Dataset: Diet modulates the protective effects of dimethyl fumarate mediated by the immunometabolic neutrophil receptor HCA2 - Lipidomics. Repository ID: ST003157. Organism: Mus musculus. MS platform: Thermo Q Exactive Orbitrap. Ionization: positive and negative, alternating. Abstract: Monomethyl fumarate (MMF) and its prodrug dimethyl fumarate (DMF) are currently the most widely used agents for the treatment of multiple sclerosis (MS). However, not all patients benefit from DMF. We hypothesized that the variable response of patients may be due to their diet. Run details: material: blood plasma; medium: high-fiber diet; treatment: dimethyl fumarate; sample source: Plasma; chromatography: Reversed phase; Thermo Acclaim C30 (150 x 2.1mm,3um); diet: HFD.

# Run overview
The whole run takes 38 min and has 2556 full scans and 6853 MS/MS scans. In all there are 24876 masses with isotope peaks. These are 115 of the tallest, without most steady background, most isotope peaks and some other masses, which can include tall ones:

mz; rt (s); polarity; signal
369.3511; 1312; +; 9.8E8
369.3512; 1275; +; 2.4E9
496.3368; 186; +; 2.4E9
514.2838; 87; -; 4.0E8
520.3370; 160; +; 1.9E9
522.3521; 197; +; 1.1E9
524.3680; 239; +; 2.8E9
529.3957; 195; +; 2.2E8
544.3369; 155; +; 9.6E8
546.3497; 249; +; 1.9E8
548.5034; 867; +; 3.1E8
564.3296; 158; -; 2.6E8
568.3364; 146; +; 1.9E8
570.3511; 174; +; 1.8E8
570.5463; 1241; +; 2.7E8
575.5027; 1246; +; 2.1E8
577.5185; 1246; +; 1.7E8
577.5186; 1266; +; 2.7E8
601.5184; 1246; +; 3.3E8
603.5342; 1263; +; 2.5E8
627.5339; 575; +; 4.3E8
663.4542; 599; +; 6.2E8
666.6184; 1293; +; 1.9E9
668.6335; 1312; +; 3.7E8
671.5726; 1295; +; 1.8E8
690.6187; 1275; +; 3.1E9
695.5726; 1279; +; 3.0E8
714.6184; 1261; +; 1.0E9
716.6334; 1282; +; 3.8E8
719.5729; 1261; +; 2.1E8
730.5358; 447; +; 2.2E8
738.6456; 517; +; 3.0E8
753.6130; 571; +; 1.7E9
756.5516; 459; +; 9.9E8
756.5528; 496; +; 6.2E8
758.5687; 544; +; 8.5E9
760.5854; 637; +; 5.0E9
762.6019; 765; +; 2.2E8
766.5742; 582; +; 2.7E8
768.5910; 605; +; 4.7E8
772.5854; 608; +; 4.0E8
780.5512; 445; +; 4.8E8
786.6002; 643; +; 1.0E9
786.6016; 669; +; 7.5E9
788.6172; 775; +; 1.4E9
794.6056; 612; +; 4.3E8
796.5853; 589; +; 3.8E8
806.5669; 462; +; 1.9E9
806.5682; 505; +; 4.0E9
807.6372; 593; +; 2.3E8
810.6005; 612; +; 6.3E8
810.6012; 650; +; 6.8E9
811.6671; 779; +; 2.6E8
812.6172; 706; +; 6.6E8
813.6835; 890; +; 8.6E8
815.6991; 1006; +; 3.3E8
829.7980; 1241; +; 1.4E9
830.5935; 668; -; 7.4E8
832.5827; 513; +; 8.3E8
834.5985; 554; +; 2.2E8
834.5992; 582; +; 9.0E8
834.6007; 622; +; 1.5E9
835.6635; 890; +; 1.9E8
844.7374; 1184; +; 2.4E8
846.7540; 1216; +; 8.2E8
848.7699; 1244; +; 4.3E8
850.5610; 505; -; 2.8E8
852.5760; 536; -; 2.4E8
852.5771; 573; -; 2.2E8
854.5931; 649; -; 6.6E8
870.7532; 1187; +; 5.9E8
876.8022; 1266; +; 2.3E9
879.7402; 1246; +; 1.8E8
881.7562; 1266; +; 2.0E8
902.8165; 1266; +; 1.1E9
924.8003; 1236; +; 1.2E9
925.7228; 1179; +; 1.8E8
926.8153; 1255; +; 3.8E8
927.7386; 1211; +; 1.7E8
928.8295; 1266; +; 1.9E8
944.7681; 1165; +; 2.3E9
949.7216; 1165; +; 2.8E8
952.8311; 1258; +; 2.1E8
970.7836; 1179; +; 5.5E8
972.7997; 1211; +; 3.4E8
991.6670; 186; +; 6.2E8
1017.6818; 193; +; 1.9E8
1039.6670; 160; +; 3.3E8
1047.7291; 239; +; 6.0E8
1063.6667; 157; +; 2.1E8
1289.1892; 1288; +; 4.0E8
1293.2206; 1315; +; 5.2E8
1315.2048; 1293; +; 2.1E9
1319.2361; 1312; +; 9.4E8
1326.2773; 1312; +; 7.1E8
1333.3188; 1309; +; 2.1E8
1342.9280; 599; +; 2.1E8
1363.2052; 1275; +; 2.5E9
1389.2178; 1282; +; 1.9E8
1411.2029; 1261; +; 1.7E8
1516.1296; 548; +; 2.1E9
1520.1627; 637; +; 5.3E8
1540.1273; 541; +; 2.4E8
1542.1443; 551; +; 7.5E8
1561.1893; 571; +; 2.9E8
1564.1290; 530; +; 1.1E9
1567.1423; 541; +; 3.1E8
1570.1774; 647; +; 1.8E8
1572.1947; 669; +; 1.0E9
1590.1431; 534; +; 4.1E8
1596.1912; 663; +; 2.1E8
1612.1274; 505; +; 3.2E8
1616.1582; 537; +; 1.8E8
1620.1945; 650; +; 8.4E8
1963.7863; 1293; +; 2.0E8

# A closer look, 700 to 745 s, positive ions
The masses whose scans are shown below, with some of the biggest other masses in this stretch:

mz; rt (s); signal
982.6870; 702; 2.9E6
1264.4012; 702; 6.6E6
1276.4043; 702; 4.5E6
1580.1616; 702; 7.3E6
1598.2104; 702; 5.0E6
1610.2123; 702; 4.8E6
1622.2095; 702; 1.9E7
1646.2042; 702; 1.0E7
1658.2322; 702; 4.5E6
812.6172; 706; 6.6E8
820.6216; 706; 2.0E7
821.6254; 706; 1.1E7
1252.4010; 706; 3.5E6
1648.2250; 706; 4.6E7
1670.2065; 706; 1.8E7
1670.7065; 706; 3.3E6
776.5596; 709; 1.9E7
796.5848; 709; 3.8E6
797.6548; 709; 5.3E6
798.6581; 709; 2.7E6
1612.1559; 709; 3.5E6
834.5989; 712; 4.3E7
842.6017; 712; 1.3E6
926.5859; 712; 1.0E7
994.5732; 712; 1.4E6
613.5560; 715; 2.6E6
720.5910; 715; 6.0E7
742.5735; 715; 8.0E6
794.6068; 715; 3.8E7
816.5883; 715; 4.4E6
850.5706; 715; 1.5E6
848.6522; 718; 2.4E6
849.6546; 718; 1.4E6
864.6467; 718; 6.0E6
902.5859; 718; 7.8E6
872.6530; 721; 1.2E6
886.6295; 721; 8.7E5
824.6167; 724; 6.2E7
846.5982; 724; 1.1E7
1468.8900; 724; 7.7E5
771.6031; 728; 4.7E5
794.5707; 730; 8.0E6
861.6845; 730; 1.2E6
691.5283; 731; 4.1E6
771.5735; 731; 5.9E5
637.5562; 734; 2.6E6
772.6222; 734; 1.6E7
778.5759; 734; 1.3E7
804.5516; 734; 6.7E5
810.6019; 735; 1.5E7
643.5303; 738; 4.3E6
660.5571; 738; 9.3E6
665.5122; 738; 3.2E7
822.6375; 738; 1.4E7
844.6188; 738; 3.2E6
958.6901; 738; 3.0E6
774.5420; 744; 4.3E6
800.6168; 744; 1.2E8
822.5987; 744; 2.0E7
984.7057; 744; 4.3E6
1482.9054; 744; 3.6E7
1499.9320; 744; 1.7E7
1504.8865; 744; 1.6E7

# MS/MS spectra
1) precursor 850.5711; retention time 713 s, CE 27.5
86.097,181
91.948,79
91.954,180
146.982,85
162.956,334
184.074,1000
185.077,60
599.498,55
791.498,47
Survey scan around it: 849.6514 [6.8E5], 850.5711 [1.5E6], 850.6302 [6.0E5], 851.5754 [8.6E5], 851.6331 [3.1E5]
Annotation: Likely the lipid PC 38:3 (C46H86NO8P, [M+K]+). Another ion of the same compound would help confirm this.
Peak formulas, by exact mass:
  86.097 C5H12N+
  162.956 C2H5KO4P+
  791.498 C43H77KO8P+ (loss of C3H9N)

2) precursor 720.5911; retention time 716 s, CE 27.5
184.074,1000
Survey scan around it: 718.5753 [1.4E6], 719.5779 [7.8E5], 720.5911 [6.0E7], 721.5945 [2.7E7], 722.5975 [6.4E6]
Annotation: Likely the lipid PC O-32:0 (C40H82NO7P, [M+H]+).
Peak formulas, by exact mass:
  184.074 C5H15NO4P+

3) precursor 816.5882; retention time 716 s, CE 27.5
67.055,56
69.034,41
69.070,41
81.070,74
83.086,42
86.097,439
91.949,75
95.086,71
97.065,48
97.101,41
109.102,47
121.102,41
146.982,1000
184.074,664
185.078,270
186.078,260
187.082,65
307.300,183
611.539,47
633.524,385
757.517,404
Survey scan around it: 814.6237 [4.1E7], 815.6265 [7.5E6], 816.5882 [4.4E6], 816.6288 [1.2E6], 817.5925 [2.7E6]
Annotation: Tentative composition C46H84NNaO7P+.
Peak formulas, by exact mass:
  67.055 C5H7+
  69.034 C4H5O+
  69.070 C5H9+
  81.070 C6H9+
  83.086 C6H11+
  86.097 C5H12N+
  95.086 C7H11+
  97.065 C6H9O+
  97.101 C7H13+
  109.102 C8H13+
  121.102 C9H13+
  146.982 C2H5NaO4P+
  757.517 C43H75NaO7P+ (loss of C3H9N)

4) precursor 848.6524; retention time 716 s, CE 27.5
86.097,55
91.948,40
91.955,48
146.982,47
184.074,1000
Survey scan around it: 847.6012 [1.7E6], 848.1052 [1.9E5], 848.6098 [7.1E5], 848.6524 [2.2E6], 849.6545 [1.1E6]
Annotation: Ion C50H91NO7P+, likely [M+H]+ of C50H90NO7P; structure open. A better scan would help confirm this.
Peak formulas, by exact mass:
  86.097 C5H12N+
  184.074 C5H15NO4P+

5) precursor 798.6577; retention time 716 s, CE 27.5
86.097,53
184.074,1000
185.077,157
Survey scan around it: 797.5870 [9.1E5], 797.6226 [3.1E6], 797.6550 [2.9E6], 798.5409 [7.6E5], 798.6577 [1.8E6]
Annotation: Likely the lipid SM 41:3;O2 (C46H89N2O6P, [M+H]+). The selected precursor is its M+1 isotope peak.

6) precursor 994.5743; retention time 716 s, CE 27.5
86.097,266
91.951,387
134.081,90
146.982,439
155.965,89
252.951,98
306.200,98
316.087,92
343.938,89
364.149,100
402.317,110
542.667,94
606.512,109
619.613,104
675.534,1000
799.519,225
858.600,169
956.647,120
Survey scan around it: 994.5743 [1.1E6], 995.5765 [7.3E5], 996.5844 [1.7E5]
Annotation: By mass alone: 134.081 C5H12NO3+, 86.097 C5H12N+. Often a marker: 86.097 (leucine or isoleucine immonium); isomers are possible. No formula scored well. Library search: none.

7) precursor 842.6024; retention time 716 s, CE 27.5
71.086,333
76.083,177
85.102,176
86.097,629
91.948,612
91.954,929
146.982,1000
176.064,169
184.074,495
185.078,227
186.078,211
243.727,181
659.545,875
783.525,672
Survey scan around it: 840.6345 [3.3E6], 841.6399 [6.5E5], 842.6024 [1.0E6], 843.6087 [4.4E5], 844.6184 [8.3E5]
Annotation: Ion C48H86NNaO7P+, likely [M+Na]+ of C48H86NO7P; structure open. Class: Glycerophospholipids.
Peak formulas, by exact mass:
  71.086 C5H11+
  85.102 C6H13+
  86.097 C5H12N+
  146.982 C2H5NaO4P+
  186.078 C8H12NO4+
  659.545 C45H71O3+

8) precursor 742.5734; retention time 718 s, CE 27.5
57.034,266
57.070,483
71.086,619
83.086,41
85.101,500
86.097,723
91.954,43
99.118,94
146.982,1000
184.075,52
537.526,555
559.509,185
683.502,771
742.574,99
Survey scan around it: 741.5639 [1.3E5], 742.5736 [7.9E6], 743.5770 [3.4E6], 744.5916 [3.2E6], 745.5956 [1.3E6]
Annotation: Elutes with scan 2, and together they fit one molecule, C40H82NO7P, as [M+H]+ there and [M+Na]+ here. The ion is then C40H82NNaO7P+.
Peak formulas, by exact mass:
  57.034 C3H5O+
  57.070 C4H9+
  71.086 C5H11+
  83.086 C6H11+
  85.101 C6H13+
  86.097 C5H12N+
  99.118 C7H15+
  146.982 C2H5NaO4P+
  537.526 C35H69O3+
  683.502 C37H73NaO7P+ (loss of C3H9N)
  742.574 C40H82NNaO7P+ (precursor)

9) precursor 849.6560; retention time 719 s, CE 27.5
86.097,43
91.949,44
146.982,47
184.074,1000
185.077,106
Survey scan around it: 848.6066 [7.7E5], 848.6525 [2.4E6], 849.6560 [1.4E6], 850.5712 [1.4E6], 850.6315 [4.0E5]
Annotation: Likely the lipid PC O-42:6 (C50H90NO7P, [M+H]+). The selected precursor is its M+1 isotope peak.

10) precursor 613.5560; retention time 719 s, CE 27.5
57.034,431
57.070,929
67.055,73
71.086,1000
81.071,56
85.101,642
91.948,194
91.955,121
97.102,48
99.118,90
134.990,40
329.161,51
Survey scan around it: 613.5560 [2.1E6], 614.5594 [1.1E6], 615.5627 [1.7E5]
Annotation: Ranked ion formulas (unconfirmed): C41H73O3+, score 0.88. The first would be C41H72O3 as [M+H]+. Under C41H73O3+: assigned ions: 99.118 C7H15+, 97.102 C7H13+, 85.101 C6H13+, 81.071 C6H9+, 71.086 C5H11+, 67.055 C5H7+, 57.070 C4H9+, 57.034 C3H5O+. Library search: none.

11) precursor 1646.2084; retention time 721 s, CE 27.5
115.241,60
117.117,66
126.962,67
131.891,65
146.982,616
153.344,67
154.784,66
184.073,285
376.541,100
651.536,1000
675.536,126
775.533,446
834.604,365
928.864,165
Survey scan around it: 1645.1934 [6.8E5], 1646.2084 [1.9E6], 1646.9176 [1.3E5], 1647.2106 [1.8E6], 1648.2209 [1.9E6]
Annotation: Tentative composition C92H172N2NaO16P2+. Another ion of the same compound would help confirm this. Much of the strong signal is not assigned to this ion.

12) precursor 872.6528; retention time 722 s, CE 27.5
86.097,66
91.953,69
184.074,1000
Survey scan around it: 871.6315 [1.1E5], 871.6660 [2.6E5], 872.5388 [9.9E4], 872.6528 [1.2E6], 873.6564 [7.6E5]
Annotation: Likely the lipid PC O-44:8 (C52H90NO7P, [M+H]+). A better scan would help confirm this.
Peak formulas, by exact mass:
  86.097 C5H12N+
  184.074 C5H15NO4P+

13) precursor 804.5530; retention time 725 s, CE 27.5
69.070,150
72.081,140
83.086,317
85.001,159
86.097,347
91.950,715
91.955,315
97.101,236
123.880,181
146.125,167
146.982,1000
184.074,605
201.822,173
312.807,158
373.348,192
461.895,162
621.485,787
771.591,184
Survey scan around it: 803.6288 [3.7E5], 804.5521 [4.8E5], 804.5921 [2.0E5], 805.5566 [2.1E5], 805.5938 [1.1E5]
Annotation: Tentative composition C46H79NO8P+. A better scan would help confirm this. Much of the strong signal is not assigned to this ion.

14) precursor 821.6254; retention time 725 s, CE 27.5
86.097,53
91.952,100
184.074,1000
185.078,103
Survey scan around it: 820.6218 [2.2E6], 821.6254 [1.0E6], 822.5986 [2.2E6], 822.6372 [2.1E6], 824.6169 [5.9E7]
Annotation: Likely the lipid PC O-40:6 (C48H86NO7P, [M+H]+). The selected precursor is its M+1 isotope peak.

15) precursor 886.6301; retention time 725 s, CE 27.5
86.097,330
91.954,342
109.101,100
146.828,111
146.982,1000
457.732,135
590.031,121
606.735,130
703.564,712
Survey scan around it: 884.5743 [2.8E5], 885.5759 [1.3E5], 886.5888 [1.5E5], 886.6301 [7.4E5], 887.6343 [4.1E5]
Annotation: Ion C50H90NNaO8P+, likely [M+Na]+ of C50H90NO8P; structure open. Class: Glycerophospholipids.
Peak formulas, by exact mass:
  86.097 C5H12N+
  109.101 C8H13+
  146.982 C2H5NaO4P+

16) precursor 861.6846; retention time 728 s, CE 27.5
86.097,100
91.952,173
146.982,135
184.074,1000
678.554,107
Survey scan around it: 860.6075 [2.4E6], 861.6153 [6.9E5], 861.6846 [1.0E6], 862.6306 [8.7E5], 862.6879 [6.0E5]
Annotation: Likely the lipid SM 46:6;O2 (C51H93N2O6P, [M+H]+).
Peak formulas, by exact mass:
  86.097 C5H12N+
  184.074 C5H15NO4P+

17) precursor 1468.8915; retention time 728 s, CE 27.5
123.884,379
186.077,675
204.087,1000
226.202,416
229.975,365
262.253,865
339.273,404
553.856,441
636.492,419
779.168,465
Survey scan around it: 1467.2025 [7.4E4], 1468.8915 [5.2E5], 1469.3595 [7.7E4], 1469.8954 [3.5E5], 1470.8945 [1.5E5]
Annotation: Tentative composition C72H130N3O27+.

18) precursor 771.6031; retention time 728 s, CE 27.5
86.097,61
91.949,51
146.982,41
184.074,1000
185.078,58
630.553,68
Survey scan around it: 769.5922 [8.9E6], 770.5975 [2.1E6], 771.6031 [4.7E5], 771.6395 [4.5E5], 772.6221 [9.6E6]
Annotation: Tentative composition C43H84N2O7P+. The spectrum may be mixed.
Peak formulas, by exact mass:
  86.097 C5H12N+
  184.074 C5H15NO4P+

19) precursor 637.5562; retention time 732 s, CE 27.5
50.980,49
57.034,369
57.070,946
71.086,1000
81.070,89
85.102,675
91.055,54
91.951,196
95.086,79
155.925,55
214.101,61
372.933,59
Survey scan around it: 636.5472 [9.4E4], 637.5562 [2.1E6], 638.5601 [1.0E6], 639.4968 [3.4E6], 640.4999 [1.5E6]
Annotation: Ranked ion formulas (unconfirmed): C43H73O3+, score 0.71. The first would be C43H72O3 as [M+H]+. Under C43H73O3+: assigned ions: 95.086 C7H11+, 91.055 C7H7+, 85.102 C6H13+, 81.070 C6H9+, 71.086 C5H11+, 57.070 C4H9+, 57.034 C3H5O+. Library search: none.

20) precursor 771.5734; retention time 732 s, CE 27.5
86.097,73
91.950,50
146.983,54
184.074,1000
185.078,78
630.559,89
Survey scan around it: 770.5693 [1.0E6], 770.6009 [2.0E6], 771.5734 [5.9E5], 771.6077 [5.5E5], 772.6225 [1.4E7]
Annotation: Tentative composition C43H81NO8P+. Class: Glycerophospholipids. The selected precursor is its M+1 isotope peak. The spectrum may be mixed.

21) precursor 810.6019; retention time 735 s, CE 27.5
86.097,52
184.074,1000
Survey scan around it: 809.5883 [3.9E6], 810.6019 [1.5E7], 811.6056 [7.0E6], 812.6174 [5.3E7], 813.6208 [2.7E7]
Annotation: Level 3: PC 38:4 | C46H84NO8P | [M+H]+. Sum composition; the individual chains are not resolved.
Peak formulas, by exact mass:
  86.097 C5H12N+
  184.074 C5H15NO4P+

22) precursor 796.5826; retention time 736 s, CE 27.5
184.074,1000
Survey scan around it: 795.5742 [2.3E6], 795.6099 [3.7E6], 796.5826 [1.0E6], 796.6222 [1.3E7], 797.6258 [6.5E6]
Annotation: Tentative composition C45H83NO8P+.
Peak formulas, by exact mass:
  184.074 C5H15NO4P+

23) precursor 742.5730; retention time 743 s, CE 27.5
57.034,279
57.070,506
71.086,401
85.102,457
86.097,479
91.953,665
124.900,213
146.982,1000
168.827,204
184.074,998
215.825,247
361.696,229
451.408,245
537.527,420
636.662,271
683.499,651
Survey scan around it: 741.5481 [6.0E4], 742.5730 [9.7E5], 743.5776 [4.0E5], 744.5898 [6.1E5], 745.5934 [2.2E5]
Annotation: This mass peaks at the same time as that of scan 2, and together they fit one molecule, C40H82NO7P, as [M+H]+ there and [M+Na]+ here. So this ion is probably C40H82NNaO7P+.
Peak formulas, by exact mass:
  57.034 C3H5O+
  57.070 C4H9+
  71.086 C5H11+
  85.102 C6H13+
  86.097 C5H12N+
  146.982 C2H5NaO4P+
  537.527 C35H69O3+
  683.499 C37H73NaO7P+ (loss of C3H9N)

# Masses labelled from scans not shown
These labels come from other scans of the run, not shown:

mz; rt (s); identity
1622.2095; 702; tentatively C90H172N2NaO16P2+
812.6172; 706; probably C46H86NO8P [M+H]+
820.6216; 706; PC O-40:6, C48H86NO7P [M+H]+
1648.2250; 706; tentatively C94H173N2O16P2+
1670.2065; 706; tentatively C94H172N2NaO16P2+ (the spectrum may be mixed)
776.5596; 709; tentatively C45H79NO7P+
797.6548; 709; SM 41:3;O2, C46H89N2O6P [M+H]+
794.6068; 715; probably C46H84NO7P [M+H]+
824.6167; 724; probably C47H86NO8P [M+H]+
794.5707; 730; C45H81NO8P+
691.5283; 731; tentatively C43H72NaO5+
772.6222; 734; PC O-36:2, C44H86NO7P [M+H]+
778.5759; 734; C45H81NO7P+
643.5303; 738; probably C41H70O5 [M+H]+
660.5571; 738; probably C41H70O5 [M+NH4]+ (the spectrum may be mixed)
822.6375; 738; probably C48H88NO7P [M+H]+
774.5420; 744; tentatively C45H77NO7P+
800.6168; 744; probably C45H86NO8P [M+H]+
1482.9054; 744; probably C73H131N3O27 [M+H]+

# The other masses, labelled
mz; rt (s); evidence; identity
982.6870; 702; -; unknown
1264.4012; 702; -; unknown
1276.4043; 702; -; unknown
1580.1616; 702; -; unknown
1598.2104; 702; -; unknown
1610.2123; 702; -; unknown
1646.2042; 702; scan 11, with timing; probably [2M+Na]+ of the molecule that gives 812.6172 (C46H86NO8P)
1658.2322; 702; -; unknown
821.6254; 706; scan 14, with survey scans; probably an isotope peak of 820.6216
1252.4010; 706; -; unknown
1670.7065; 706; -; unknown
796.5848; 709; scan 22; tentatively C45H83NO8P+
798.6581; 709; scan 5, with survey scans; probably an isotope peak of 797.6548
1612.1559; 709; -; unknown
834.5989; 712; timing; probably [M+Na]+ of the molecule that gives 850.5706 (likely PC 38:3)
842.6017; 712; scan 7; probably C48H86NO7P [M+Na]+
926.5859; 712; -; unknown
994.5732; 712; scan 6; unknown
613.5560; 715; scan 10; unknown
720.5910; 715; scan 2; likely PC O-32:0, C40H82NO7P [M+H]+
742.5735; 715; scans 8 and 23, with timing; probably [M+Na]+ of the molecule that gives 720.5910 (likely PC O-32:0)
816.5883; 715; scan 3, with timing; probably [M+Na]+ of the molecule that gives 794.6068 (C46H84NO7P)
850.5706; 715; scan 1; likely PC 38:3, C46H86NO8P [M+K]+
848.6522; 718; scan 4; probably C50H90NO7P [M+H]+
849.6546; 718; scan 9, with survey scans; probably an isotope peak of 848.6522
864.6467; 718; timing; probably [M+H]+ of the molecule that gives 886.6295 (C50H90NO8P)
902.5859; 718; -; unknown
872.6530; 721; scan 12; likely PC O-44:8, C52H90NO7P [M+H]+
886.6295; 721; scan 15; probably C50H90NO8P [M+Na]+
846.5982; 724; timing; probably [M+Na]+ of the molecule that gives 824.6167 (C47H86NO8P)
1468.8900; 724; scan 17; tentatively C72H130N3O27+
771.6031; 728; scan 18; tentatively C43H84N2O7P+ (the spectrum may be mixed)
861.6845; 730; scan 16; likely SM 46:6;O2, C51H93N2O6P [M+H]+
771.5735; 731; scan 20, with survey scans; probably an isotope peak of 770.5699
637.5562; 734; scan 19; unknown
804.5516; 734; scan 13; tentatively C46H79NO8P+ (the spectrum may be mixed)
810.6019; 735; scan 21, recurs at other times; PC 38:4, C46H84NO8P [M+H]+ (perhaps background, or a peak's tail)
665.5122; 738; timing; probably [M+Na]+ of the molecule that gives 660.5571 (C41H70O5)
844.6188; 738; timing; probably [M+Na]+ of the molecule that gives 822.6375 (C48H88NO7P)
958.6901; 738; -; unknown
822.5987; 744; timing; probably [M+Na]+ of the molecule that gives 800.6168 (C45H86NO8P)
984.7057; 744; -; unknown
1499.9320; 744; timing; probably [M+NH4]+ of the molecule that gives 1482.9054 (C73H131N3O27)
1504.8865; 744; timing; probably [M+Na]+ of the molecule that gives 1482.9054 (C73H131N3O27)

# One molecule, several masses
- At 706 s, 2 masses probably come from one molecule, C46H86NO8P: 812.6172 [M+H]+ and 1646.2042 [2M+Na]+.
- At 715 s, 2 masses probably come from one molecule, likely PC O-32:0 (C40H82NO7P): 720.5910 [M+H]+ and 742.5735 [M+Na]+.
- At 715 s, 2 masses probably come from one molecule, likely PC 38:3 (C46H86NO8P): 850.5706 [M+K]+ and 834.5989 [M+Na]+.
- At 715 s, 2 masses probably come from one molecule, C46H84NO7P: 794.6068 [M+H]+ and 816.5883 [M+Na]+.
- At 721 s, 2 masses probably come from one molecule, C50H90NO8P: 886.6295 [M+Na]+ and 864.6467 [M+H]+.
- At 724 s, 2 masses probably come from one molecule, C47H86NO8P: 824.6167 [M+H]+ and 846.5982 [M+Na]+.
- At 738 s, 2 masses probably come from one molecule, C48H88NO7P: 822.6375 [M+H]+ and 844.6188 [M+Na]+.
- At 738 s, 2 masses probably come from one molecule, C41H70O5: 660.5571 [M+NH4]+ and 665.5122 [M+Na]+.
- At 744 s, 2 masses probably come from one molecule, C45H86NO8P: 800.6168 [M+H]+ and 822.5987 [M+Na]+.
- At 744 s, 3 masses probably come from one molecule, C73H131N3O27: 1482.9054 [M+H]+, 1504.8865 [M+Na]+ and 1499.9320 [M+NH4]+.